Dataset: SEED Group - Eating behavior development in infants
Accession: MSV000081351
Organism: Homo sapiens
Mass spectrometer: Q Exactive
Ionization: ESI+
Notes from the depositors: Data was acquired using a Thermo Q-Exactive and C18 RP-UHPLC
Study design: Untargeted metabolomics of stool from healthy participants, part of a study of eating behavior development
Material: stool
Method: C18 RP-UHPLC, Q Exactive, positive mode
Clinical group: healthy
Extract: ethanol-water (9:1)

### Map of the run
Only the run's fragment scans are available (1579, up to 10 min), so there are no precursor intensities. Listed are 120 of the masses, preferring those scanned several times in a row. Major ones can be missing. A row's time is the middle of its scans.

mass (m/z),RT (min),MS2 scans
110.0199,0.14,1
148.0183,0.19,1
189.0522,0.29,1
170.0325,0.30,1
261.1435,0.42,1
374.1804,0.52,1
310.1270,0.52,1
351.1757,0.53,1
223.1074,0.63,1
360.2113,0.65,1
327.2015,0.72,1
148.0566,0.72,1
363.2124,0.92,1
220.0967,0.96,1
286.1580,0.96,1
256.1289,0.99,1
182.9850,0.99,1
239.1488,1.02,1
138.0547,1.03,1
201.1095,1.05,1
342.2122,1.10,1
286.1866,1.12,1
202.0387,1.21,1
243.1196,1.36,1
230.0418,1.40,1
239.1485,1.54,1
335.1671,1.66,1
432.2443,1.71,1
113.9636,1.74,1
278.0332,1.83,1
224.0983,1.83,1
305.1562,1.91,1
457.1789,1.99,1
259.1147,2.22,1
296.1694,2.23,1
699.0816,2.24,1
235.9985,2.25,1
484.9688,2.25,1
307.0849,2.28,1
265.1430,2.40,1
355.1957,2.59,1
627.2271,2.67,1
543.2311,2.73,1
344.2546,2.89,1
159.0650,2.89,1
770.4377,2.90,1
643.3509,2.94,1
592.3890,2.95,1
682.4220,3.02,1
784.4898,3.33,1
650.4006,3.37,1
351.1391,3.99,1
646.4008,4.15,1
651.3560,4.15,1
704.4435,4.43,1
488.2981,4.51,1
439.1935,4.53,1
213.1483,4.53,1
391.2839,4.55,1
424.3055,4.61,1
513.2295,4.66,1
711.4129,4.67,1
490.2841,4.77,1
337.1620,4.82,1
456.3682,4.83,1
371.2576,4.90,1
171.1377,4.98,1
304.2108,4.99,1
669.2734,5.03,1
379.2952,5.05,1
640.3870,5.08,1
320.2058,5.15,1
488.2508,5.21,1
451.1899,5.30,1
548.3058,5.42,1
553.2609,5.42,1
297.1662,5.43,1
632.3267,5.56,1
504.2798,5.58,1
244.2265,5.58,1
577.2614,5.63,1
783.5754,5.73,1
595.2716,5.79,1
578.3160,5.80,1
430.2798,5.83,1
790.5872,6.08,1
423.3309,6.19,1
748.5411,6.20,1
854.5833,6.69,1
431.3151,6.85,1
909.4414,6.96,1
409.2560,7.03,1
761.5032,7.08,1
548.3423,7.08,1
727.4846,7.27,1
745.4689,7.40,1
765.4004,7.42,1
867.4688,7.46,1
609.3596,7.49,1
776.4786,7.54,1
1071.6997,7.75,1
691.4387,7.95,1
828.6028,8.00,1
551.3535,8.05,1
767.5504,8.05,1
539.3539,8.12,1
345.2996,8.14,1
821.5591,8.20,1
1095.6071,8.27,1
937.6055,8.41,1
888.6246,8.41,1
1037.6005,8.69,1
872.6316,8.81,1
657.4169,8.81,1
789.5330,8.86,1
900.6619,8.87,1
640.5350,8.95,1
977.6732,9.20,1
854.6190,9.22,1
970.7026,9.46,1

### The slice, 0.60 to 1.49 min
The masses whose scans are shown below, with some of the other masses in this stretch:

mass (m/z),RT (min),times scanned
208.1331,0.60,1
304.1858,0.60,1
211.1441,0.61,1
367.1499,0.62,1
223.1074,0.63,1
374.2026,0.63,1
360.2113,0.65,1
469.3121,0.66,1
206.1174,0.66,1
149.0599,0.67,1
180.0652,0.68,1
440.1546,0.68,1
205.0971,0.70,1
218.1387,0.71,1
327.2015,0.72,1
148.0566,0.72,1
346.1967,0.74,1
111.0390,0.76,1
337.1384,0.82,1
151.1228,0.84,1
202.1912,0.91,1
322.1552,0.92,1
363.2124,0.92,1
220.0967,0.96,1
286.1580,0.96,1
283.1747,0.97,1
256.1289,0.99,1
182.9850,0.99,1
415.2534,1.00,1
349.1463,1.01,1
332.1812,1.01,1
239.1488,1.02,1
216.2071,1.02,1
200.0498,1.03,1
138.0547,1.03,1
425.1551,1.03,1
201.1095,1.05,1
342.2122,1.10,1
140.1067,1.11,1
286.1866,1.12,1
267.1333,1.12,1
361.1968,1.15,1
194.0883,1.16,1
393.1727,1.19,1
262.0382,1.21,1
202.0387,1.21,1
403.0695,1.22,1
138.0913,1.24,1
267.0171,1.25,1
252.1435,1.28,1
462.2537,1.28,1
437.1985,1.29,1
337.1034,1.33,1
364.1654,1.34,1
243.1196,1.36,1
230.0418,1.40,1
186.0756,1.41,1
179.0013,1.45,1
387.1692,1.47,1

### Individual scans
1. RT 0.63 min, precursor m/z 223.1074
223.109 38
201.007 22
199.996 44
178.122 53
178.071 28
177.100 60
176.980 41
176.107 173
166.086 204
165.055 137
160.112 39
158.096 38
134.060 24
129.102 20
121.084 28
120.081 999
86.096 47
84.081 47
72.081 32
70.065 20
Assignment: [M+H]+ of C11H14N2O3. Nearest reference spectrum Glycyl-L-phenylalanine, C(=O)(CN)NC(Cc1ccccc1)C(=O)O; the fit is partial, so an isomer is as likely. Belongs to Carboxylic acids and derivatives.
Peaks: m/z 70.065 C4H8N+; m/z 72.081 C4H10N+; m/z 84.081 C5H10N+; m/z 86.096 C5H12N+; m/z 120.081 C8H10N+; m/z 134.060 C8H8NO+ (loss of C3H7NO2); m/z 165.055 C9H9O3+ (loss of C2H6N2); m/z 166.086 C9H12NO2+ (loss of C2H3NO); m/z 223.109 C11H15N2O3+ precursor

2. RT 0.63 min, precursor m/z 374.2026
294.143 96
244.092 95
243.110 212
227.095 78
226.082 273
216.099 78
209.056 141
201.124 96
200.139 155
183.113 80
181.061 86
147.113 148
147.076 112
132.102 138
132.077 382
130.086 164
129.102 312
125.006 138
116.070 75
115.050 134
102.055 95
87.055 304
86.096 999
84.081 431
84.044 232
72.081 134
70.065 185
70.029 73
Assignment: Likely formula C15H27N5O6 ([M+H]+, ion C15H28N5O6+). Class: Polypeptides.
Candidates for C15H27N5O6 [M+H]+, with the chance of each: Asn-Gln-Ile, CCC(C)C(NC(=O)C(CCC(N)=O)NC(=O)C(N)CC(N)=O)C(=O)O (0.05); Asn-Gln-Leu, CC(C)CC(NC(=O)C(CCC(N)=O)NC(=O)C(N)CC(N)=O)C(=O)O (0.05); something else (0.90)
Peaks: m/z 70.029 C3H4NO+; m/z 70.065 C4H8N+; m/z 72.081 C4H10N+; m/z 84.044 C4H6NO+; m/z 84.081 C5H10N+; m/z 86.096 C5H12N+; m/z 87.055 C3H7N2O+; m/z 102.055 C4H8NO2+; m/z 115.050 C4H7N2O2+; m/z 116.070 C5H10NO2+; m/z 129.102 C6H13N2O+; m/z 130.086 C6H12NO2+; m/z 132.077 C4H10N3O2+; m/z 132.102 C6H14NO2+; m/z 147.076 C5H11N2O3+; m/z 147.113 C6H15N2O2+; m/z 181.061 C8H9N2O3+; m/z 183.113 C9H15N2O2+; m/z 200.139 C9H18N3O2+; m/z 201.124 C9H17N2O3+; m/z 216.099 C8H14N3O4+; m/z 226.082 C9H12N3O4+; m/z 243.110 C9H15N4O4+; m/z 244.092 C9H14N3O5+

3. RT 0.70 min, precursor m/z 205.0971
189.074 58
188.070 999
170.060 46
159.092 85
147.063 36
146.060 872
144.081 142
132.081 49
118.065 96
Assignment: C11H12N2O2, seen as [M+H]+. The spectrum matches Tryptophan, OC(=O)C(N)Cc1c[nH]c2ccccc12 (MSI level 2). The spectrum does not separate it from O=C(O)CNCc1c[nH]c2ccccc12. Class: Indoles and derivatives.
Peaks: m/z 118.065 C8H8N+ (loss of C3H5NO2); m/z 132.081 C9H10N+ (loss of C2H3NO2); m/z 144.081 C10H10N+ (loss of CH3NO2); m/z 146.060 C9H8NO+ (loss of C2H5NO); m/z 159.092 C10H11N2+ (loss of CH2O2); m/z 170.060 C11H8NO+ (loss of H2O + NH3); m/z 188.070 C11H10NO2+ (loss of NH3)

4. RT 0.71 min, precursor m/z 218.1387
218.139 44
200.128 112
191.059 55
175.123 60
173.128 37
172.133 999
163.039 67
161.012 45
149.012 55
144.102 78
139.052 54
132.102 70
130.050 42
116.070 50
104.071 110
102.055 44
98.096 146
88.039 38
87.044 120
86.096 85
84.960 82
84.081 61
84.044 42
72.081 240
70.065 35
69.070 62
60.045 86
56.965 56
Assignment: Composition C10H20NO4+; not identified further. Class: Carboxylic acids and derivatives.
Peaks: m/z 60.045 C2H6NO+; m/z 69.070 C5H9+; m/z 72.081 C4H10N+; m/z 84.044 C4H6NO+; m/z 84.081 C5H10N+; m/z 86.096 C5H12N+; m/z 87.044 C4H7O2+; m/z 98.096 C6H12N+; m/z 102.055 C4H8NO2+; m/z 104.071 C4H10NO2+; m/z 116.070 C5H10NO2+; m/z 130.050 C5H8NO3+ (loss of C5H12O); m/z 132.102 C6H14NO2+ (loss of C4H6O2); m/z 144.102 C7H14NO2+ (loss of C3H6O2); m/z 172.133 C9H18NO2+ (loss of CH2O2); m/z 200.128 C10H18NO3+ (loss of H2O); m/z 218.139 C10H20NO4+ precursor

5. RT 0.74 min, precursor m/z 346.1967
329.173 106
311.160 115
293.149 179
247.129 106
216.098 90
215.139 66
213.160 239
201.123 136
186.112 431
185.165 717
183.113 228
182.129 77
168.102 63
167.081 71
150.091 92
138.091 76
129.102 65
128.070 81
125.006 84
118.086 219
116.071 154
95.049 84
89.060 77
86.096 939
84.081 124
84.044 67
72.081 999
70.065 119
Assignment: Likely formula C15H27N3O6 ([M+H]+, ion C15H28N3O6+). Class: Polypeptides.
Candidates for C15H27N3O6 [M+H]+, with the chance of each: Val-Leu-Asp, CC(C)CC(NC(=O)C(N)C(C)C)C(=O)NC(CC(=O)O)C(=O)O (0.07); Val-Ile-Asp, CCC(C)C(NC(=O)C(N)C(C)C)C(=O)NC(CC(=O)O)C(=O)O (0.04); something else (0.89)
Peaks: m/z 70.065 C4H8N+; m/z 72.081 C4H10N+; m/z 84.044 C4H6NO+; m/z 84.081 C5H10N+; m/z 86.096 C5H12N+; m/z 89.060 C4H9O2+; m/z 95.049 C6H7O+; m/z 116.071 C5H10NO2+; m/z 118.086 C5H12NO2+; m/z 128.070 C6H10NO2+; m/z 129.102 C6H13N2O+; m/z 138.091 C8H12NO+; m/z 150.091 C9H12NO+; m/z 167.081 C8H11N2O2+; m/z 168.102 C9H14NO2+; m/z 182.129 C9H16N3O+; m/z 183.113 C9H15N2O2+; m/z 185.165 C10H21N2O+; m/z 186.112 C9H16NO3+; m/z 201.123 C9H17N2O3+; m/z 213.160 C11H21N2O2+; m/z 215.139 C10H19N2O3+; m/z 216.098 C8H14N3O4+; m/z 247.129 C10H19N2O5+ (loss of C5H9NO); m/z 293.149 C15H21N2O4+ (loss of 2 H2O + NH3); m/z 311.160 C15H23N2O5+ (loss of H2O + NH3)

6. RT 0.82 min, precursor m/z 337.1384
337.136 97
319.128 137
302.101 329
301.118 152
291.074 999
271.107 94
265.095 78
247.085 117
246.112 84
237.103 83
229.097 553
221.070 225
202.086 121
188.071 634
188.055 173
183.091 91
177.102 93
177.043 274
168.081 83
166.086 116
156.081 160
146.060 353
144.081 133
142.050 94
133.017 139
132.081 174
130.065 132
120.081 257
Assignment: Likely formula C16H20N2O6 ([M+H]+, ion C16H21N2O6+).
Peaks: m/z 120.081 C8H10N+; m/z 130.065 C9H8N+; m/z 132.081 C9H10N+; m/z 142.050 C6H8NO3+; m/z 144.081 C10H10N+; m/z 146.060 C9H8NO+; m/z 156.081 C11H10N+; m/z 166.086 C9H12NO2+; m/z 168.081 C12H10N+; m/z 177.102 C10H13N2O+; m/z 183.091 C12H11N2+; m/z 188.055 C7H10NO5+; m/z 188.071 C11H10NO2+; m/z 202.086 C12H12NO2+; m/z 229.097 C13H13N2O2+; m/z 237.103 C15H13N2O+; m/z 246.112 C14H16NO3+ (loss of C2H5NO3); m/z 247.085 C13H13NO4+•; m/z 271.107 C15H15N2O3+; m/z 291.074 C14H13NO6+•; m/z 301.118 C16H17N2O4+ (loss of 2 H2O); m/z 302.101 C16H16NO5+ (loss of H2O + NH3); m/z 319.128 C16H19N2O5+ (loss of H2O); m/z 337.136 C16H21N2O6+ precursor

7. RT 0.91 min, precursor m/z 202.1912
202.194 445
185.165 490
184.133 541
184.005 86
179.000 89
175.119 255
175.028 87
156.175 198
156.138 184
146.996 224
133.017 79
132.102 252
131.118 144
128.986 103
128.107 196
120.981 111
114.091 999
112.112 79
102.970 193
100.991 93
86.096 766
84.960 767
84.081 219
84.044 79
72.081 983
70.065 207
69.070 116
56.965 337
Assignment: Likely formula C10H23N3O ([M+H]+, ion C10H24N3O+).
Candidates for C10H23N3O [M+H]+, with the chance of each: N-[4-(4-aminobutylamino)butyl]acetamide, CC(=O)NCCCCNCCCCN (0.11); N-[3-(4-aminobutylamino)propyl]propanamide, CCC(=O)NCCCNCCCCN (in silico) (0.03); something else (0.86)
Peaks: m/z 69.070 C5H9+; m/z 70.065 C4H8N+; m/z 72.081 C4H10N+; m/z 84.044 C4H6NO+; m/z 84.081 C5H10N+; m/z 86.096 C5H12N+; m/z 112.112 C7H14N+ (loss of C3H10N2O); m/z 114.091 C6H12NO+ (loss of C4H12N2); m/z 128.107 C7H14NO+ (loss of C3H10N2); m/z 131.118 C6H15N2O+ (loss of C4H9N); m/z 156.138 C9H18NO+ (loss of CH6N2); m/z 185.165 C10H21N2O+ (loss of NH3); m/z 202.194 C10H24N3O+ precursor

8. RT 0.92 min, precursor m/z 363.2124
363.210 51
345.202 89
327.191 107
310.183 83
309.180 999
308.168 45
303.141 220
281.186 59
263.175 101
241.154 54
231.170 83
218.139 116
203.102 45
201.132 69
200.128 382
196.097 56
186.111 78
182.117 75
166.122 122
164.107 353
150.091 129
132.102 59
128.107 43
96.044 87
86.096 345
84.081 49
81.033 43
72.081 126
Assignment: Likely formula C16H30N2O7 ([M+H]+, ion C16H31N2O7+).
Peaks: m/z 72.081 C4H10N+; m/z 81.033 C5H5O+; m/z 84.081 C5H10N+; m/z 86.096 C5H12N+; m/z 96.044 C5H6NO+; m/z 128.107 C7H14NO+; m/z 132.102 C6H14NO2+; m/z 150.091 C9H12NO+; m/z 164.107 C10H14NO+; m/z 166.122 C10H16NO+; m/z 182.117 C10H16NO2+; m/z 196.097 C10H14NO3+; m/z 200.128 C10H18NO3+; m/z 203.102 C8H15N2O4+; m/z 218.139 C10H20NO4+; m/z 231.170 C11H23N2O3+; m/z 241.154 C12H21N2O3+; m/z 263.175 C15H23N2O2+; m/z 281.186 C15H25N2O3+; m/z 309.180 C16H25N2O4+ (loss of 3 H2O); m/z 327.191 C16H27N2O5+ (loss of 2 H2O); m/z 345.202 C16H29N2O6+ (loss of H2O); m/z 363.210 C16H31N2O7+ precursor

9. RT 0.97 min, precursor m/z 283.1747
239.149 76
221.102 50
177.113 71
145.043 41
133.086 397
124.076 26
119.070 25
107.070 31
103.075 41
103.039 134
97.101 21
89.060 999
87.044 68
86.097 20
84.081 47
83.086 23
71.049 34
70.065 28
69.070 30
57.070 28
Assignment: Tentative: Hexaethylene glycol (C12H26O7, [M+H]+), OCCOCCOCCOCCOCCOCCO, or a close isomer.
Peaks: m/z 87.044 C4H7O2+; m/z 89.060 C4H9O2+; m/z 177.113 C8H17O4+; m/z 239.149 C10H23O6+ (loss of C2H4O)

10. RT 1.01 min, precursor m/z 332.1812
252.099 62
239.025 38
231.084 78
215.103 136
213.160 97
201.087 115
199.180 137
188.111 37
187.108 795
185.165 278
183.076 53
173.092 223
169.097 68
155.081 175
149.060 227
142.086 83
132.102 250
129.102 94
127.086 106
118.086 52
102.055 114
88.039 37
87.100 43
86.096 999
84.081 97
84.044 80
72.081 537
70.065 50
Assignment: Likely formula C14H25N3O6 ([M+H]+, ion C14H26N3O6+).
Peaks: m/z 70.065 C4H8N+; m/z 72.081 C4H10N+; m/z 84.044 C4H6NO+; m/z 84.081 C5H10N+; m/z 86.096 C5H12N+; m/z 102.055 C4H8NO2+; m/z 118.086 C5H12NO2+; m/z 127.086 C6H11N2O+; m/z 129.102 C6H13N2O+; m/z 132.102 C6H14NO2+; m/z 142.086 C7H12NO2+; m/z 149.060 C9H9O2+; m/z 155.081 C7H11N2O2+; m/z 169.097 C8H13N2O2+; m/z 173.092 C7H13N2O3+; m/z 183.076 C8H11N2O3+; m/z 185.165 C10H21N2O+; m/z 187.108 C8H15N2O3+; m/z 199.180 C11H23N2O+; m/z 201.087 C8H13N2O4+; m/z 213.160 C11H21N2O2+; m/z 215.103 C9H15N2O4+

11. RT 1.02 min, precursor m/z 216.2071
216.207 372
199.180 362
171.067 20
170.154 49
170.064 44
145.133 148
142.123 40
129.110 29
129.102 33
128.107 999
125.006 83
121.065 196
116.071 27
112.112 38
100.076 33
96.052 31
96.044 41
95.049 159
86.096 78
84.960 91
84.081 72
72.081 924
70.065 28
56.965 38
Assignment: Likely formula C11H25N3O ([M+H]+, ion C11H26N3O+). Class: Carboximidic acids and derivatives.
Candidates for C11H25N3O [M+H]+, with the chance of each: CCCC(=O)NCCCNCCCCN (in silico) (0.11); N-[3-(4-aminobutylamino)propyl]-2-methylpropanamide, CC(C)C(=O)NCCCNCCCCN (in silico) (0.04); something else (0.85)
Peaks: m/z 72.081 C4H10N+; m/z 84.081 C5H10N+; m/z 86.096 C5H12N+; m/z 95.049 C6H7O+; m/z 96.044 C5H6NO+; m/z 128.107 C7H14NO+ (loss of C4H12N2); m/z 142.123 C8H16NO+ (loss of C3H10N2); m/z 145.133 C7H17N2O+ (loss of C4H9N); m/z 170.154 C10H20NO+ (loss of CH6N2); m/z 199.180 C11H23N2O+ (loss of NH3); m/z 216.207 C11H26N3O+ precursor

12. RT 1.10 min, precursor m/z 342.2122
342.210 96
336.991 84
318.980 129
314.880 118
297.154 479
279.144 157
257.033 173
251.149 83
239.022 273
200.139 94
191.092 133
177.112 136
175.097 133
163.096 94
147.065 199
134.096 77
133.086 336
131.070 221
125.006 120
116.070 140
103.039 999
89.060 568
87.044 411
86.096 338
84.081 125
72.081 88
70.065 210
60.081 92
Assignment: Composition C14H32NO8+; not identified further.
Peaks: m/z 87.044 C4H7O2+; m/z 89.060 C4H9O2+; m/z 103.039 C4H7O3+; m/z 131.070 C6H11O3+; m/z 147.065 C6H11O4+; m/z 163.096 C7H15O4+; m/z 175.097 C8H15O4+; m/z 177.112 C8H17O4+; m/z 251.149 C11H23O6+ (loss of C3H9NO2); m/z 279.144 C12H23O7+; m/z 297.154 C12H25O8+ (loss of C2H7N); m/z 342.210 C14H32NO8+ precursor

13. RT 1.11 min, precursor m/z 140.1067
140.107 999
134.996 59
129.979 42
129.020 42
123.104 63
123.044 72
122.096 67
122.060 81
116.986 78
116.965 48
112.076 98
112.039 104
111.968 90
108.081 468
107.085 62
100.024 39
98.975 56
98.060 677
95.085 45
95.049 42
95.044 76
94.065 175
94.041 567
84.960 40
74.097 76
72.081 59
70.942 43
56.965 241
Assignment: Likely formula C8H13NO ([M+H]+, ion C8H14NO+).
Peaks: m/z 72.081 C4H10N+ (loss of C4H4O); m/z 74.097 C4H12N+ (loss of C4H2O); m/z 94.041 C6H6O+•; m/z 94.065 C6H8N+ (loss of C2H6O); m/z 95.049 C6H7O+ (loss of C2H7N); m/z 95.085 C7H11+ (loss of CH3NO); m/z 98.060 C5H8NO+ (loss of C3H6); m/z 108.081 C7H10N+ (loss of CH4O); m/z 112.076 C6H10NO+ (loss of C2H4); m/z 122.096 C8H12N+ (loss of H2O); m/z 140.107 C8H14NO+ precursor

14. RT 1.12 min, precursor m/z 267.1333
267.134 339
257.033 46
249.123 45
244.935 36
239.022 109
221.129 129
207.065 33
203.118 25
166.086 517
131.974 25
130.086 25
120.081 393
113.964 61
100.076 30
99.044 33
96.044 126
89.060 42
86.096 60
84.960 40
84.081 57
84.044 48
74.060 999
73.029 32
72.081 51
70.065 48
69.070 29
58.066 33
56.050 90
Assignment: [M+H]+ of C13H18N2O4. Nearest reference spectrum H-Thr-Phe-OH, NC(C(=O)NC(Cc1ccccc1)C(=O)O)C(C)O; the fit is partial, so an isomer is as likely. (Carboxylic acids and derivatives).
Peaks: m/z 56.050 C3H6N+; m/z 58.066 C3H8N+; m/z 69.070 C5H9+; m/z 70.065 C4H8N+; m/z 72.081 C4H10N+; m/z 73.029 C3H5O2+; m/z 74.060 C3H8NO+; m/z 84.044 C4H6NO+; m/z 84.081 C5H10N+; m/z 86.096 C5H12N+; m/z 89.060 C4H9O2+; m/z 96.044 C5H6NO+; m/z 120.081 C8H10N+; m/z 130.086 C6H12NO2+; m/z 166.086 C9H12NO2+; m/z 203.118 C12H15N2O+ (loss of CH2O2 + H2O); m/z 221.129 C12H17N2O2+ (loss of CH2O2); m/z 249.123 C13H17N2O3+ (loss of H2O); m/z 267.134 C13H19N2O4+ precursor

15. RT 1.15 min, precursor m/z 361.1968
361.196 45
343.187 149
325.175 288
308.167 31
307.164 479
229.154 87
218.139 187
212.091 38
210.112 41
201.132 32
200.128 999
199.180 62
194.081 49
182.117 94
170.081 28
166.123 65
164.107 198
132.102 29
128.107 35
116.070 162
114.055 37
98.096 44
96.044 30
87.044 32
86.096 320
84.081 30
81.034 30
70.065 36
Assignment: Likely formula C16H28N2O7 ([M+H]+, ion C16H29N2O7+). Class: Carboxylic acids and derivatives.
Peaks: m/z 86.096 C5H12N+; m/z 98.096 C6H12N+; m/z 116.070 C5H10NO2+; m/z 164.107 C10H14NO+; m/z 166.123 C10H16NO+; m/z 182.117 C10H16NO2+; m/z 194.081 C10H12NO3+; m/z 199.180 C11H23N2O+; m/z 200.128 C10H18NO3+; m/z 210.112 C11H16NO3+; m/z 218.139 C10H20NO4+; m/z 229.154 C11H21N2O3+; m/z 307.164 C16H23N2O4+ (loss of 3 H2O); m/z 325.175 C16H25N2O5+ (loss of 2 H2O); m/z 343.187 C16H27N2O6+ (loss of H2O); m/z 361.196 C16H29N2O7+ precursor

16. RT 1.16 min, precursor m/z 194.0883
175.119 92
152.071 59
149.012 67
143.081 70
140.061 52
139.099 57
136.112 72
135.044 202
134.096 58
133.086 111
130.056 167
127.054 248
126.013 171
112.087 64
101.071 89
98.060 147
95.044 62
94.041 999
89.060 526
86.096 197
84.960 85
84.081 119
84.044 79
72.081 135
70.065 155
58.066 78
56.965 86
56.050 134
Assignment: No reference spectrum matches. No confident formula. Fragments with one fitting formula: 143.081 C6H11N2O2+, 134.096 C9H12N+, 112.087 C5H10N3+, 101.071 C4H9N2O+, 89.060 C4H9O2+, 86.096 C5H12N+, 84.081 C5H10N+, 84.044 C4H6NO+, 72.081 C4H10N+, 70.065 C4H8N+.

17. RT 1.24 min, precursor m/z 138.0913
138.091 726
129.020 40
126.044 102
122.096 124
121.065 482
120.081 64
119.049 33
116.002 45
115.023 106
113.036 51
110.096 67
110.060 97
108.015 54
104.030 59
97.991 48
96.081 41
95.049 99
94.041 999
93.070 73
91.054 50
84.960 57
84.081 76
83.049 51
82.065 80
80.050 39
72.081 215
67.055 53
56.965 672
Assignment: Composition C8H12NO+; not identified further.
Peaks: m/z 67.055 C5H7+ (loss of C3H5NO); m/z 72.081 C4H10N+ (loss of C4H2O); m/z 82.065 C5H8N+ (loss of C3H4O); m/z 83.049 C5H7O+ (loss of C3H5N); m/z 84.081 C5H10N+ (loss of C3H2O); m/z 91.054 C7H7+ (loss of CH5NO); m/z 93.070 C7H9+ (loss of CH3NO); m/z 94.041 C6H6O+•; m/z 95.049 C6H7O+ (loss of C2H5N); m/z 96.081 C6H10N+ (loss of C2H2O); m/z 110.060 C6H8NO+ (loss of C2H4); m/z 110.096 C7H12N+ (loss of CO); m/z 120.081 C8H10N+ (loss of H2O); m/z 121.065 C8H9O+ (loss of NH3); m/z 138.091 C8H12NO+ precursor

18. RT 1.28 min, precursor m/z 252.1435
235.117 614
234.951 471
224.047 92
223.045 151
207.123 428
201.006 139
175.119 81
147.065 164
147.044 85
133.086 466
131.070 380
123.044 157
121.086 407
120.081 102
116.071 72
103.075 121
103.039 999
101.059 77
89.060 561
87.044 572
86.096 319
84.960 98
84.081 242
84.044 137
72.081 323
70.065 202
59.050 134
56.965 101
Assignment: Composition C10H22NO6+; not identified further.
Peaks: m/z 59.050 C3H7O+; m/z 87.044 C4H7O2+; m/z 89.060 C4H9O2+; m/z 101.059 C5H9O2+; m/z 103.039 C4H7O3+; m/z 103.075 C5H11O2+; m/z 121.086 C5H13O3+; m/z 123.044 C7H7O2+; m/z 131.070 C6H11O3+; m/z 147.065 C6H11O4+; m/z 207.123 C9H19O5+ (loss of CH3NO); m/z 235.117 C10H19O6+ (loss of NH3)

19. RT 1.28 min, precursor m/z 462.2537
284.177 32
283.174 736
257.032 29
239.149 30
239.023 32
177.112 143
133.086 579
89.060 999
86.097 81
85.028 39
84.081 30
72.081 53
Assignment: Likely formula C18H36O12 ([M+NH4]+, ion C18H40NO12+). Class: Organooxygen compounds.
Candidates for C18H36O12 [M+NH4]+, with the chance of each: OCCOCCOCCOCCOCCOCCOC1OC(CO)C(O)C(O)C1O (in silico) (0.20); something else (0.80)
Peaks: m/z 89.060 C4H9O2+; m/z 177.112 C8H17O4+; m/z 283.174 C12H27O7+

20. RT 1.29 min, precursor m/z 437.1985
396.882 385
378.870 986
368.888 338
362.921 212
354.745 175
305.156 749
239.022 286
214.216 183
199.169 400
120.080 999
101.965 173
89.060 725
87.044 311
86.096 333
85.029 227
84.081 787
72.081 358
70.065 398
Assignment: Ion formula probably C18H30N4NaO7+. This ion alone may not settle the call.
Peaks: m/z 70.065 C4H8N+; m/z 72.081 C4H10N+; m/z 84.081 C5H10N+; m/z 85.029 C4H5O2+; m/z 86.096 C5H12N+; m/z 87.044 C4H7O2+; m/z 89.060 C4H9O2+; m/z 120.080 C8H10N+; m/z 199.169 C12H23O2+; m/z 214.216 C13H28NO+; m/z 305.156 C12H26NaO7+

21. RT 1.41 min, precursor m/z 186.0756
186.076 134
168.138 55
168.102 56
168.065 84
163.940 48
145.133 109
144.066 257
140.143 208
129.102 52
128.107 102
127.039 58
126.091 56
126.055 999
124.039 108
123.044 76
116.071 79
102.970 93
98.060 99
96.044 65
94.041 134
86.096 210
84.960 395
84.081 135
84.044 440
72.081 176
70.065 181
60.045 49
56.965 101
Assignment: Composition C8H12NO4+; not identified further.
Candidates for C8H13NO5 [M+H-H2O]+, with the chance of each: CC(=O)NC1C2OCC(O2)C(O)C1O (0.16); something else (0.84)
Peaks: m/z 60.045 C2H6NO+; m/z 70.065 C4H8N+; m/z 72.081 C4H10N+; m/z 84.044 C4H6NO+; m/z 84.081 C5H10N+; m/z 86.096 C5H12N+ (loss of C3O4); m/z 94.041 C6H6O+•; m/z 96.044 C5H6NO+ (loss of C3H6O3); m/z 98.060 C5H8NO+ (loss of C3H4O3); m/z 116.071 C5H10NO2+ (loss of C3H2O2); m/z 123.044 C7H7O2+ (loss of CH5NO2); m/z 124.039 C6H6NO2+ (loss of C2H6O2); m/z 126.055 C6H8NO2+ (loss of C2H4O2); m/z 127.039 C6H7O3+ (loss of C2H5NO); m/z 144.066 C6H10NO3+ (loss of C2H2O); m/z 168.065 C8H10NO3+ (loss of H2O); m/z 186.076 C8H12NO4+ precursor

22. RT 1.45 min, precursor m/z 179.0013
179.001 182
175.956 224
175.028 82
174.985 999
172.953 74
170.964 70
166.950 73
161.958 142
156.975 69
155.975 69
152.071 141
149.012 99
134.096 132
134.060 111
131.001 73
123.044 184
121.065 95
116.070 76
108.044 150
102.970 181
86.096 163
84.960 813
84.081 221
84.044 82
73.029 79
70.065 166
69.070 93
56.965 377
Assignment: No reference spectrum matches. No confident formula. Fragments with one fitting formula: 73.029 C3H5O2+.

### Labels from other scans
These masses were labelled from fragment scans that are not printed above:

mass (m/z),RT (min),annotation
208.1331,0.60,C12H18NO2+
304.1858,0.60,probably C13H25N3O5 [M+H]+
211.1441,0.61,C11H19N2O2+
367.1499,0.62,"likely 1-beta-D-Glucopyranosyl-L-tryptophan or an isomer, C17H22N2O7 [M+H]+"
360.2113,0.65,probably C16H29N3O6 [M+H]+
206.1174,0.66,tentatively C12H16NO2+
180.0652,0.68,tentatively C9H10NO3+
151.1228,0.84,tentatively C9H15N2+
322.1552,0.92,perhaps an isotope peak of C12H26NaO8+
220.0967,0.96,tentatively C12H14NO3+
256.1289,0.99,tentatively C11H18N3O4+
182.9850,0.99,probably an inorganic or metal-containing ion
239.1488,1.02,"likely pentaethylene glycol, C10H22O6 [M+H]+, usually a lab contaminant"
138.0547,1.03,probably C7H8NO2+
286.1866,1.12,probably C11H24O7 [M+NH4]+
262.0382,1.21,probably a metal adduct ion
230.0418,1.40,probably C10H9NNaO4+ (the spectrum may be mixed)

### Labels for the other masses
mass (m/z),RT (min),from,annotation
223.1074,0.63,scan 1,"tentatively Glycyl-L-phenylalanine or an isomer, C11H14N2O3 [M+H]+"
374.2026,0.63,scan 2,probably C15H27N5O6 [M+H]+
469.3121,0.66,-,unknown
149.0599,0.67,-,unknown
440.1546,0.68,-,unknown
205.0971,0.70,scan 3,"putatively Tryptophan or an isomer, C11H12N2O2 [M+H]+"
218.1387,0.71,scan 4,C10H20NO4+
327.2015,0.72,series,"probably an ethoxylated polymer, one of a series with steps of C2H4O"
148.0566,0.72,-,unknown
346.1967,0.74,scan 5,probably C15H27N3O6 [M+H]+
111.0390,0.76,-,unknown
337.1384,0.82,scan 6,probably C16H20N2O6 [M+H]+
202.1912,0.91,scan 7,probably C10H23N3O [M+H]+
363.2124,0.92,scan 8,probably C16H30N2O7 [M+H]+
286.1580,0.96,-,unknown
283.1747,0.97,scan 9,"tentatively Hexaethylene glycol or an isomer, C12H26O7 [M+H]+, usually a lab contaminant"
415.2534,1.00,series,"probably an ethoxylated polymer, one of a series with steps of C2H4O"
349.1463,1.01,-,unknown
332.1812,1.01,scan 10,probably C14H25N3O6 [M+H]+
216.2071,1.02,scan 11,probably C11H25N3O [M+H]+
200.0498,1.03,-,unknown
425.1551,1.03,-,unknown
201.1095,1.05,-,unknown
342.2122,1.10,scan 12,C14H32NO8+
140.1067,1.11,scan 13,probably C8H13NO [M+H]+
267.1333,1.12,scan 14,"tentatively H-Thr-Phe-OH or an isomer, C13H18N2O4 [M+H]+"
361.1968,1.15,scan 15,probably C16H28N2O7 [M+H]+
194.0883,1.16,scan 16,unknown
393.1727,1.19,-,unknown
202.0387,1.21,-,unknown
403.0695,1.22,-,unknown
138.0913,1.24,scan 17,C8H12NO+
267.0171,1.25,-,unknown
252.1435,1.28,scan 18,C10H22NO6+
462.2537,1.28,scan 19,probably C18H36O12 [M+NH4]+
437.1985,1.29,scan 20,tentatively C18H30N4NaO7+
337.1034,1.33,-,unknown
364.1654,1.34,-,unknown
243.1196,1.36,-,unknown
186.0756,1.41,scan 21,C8H12NO4+
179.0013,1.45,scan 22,unknown
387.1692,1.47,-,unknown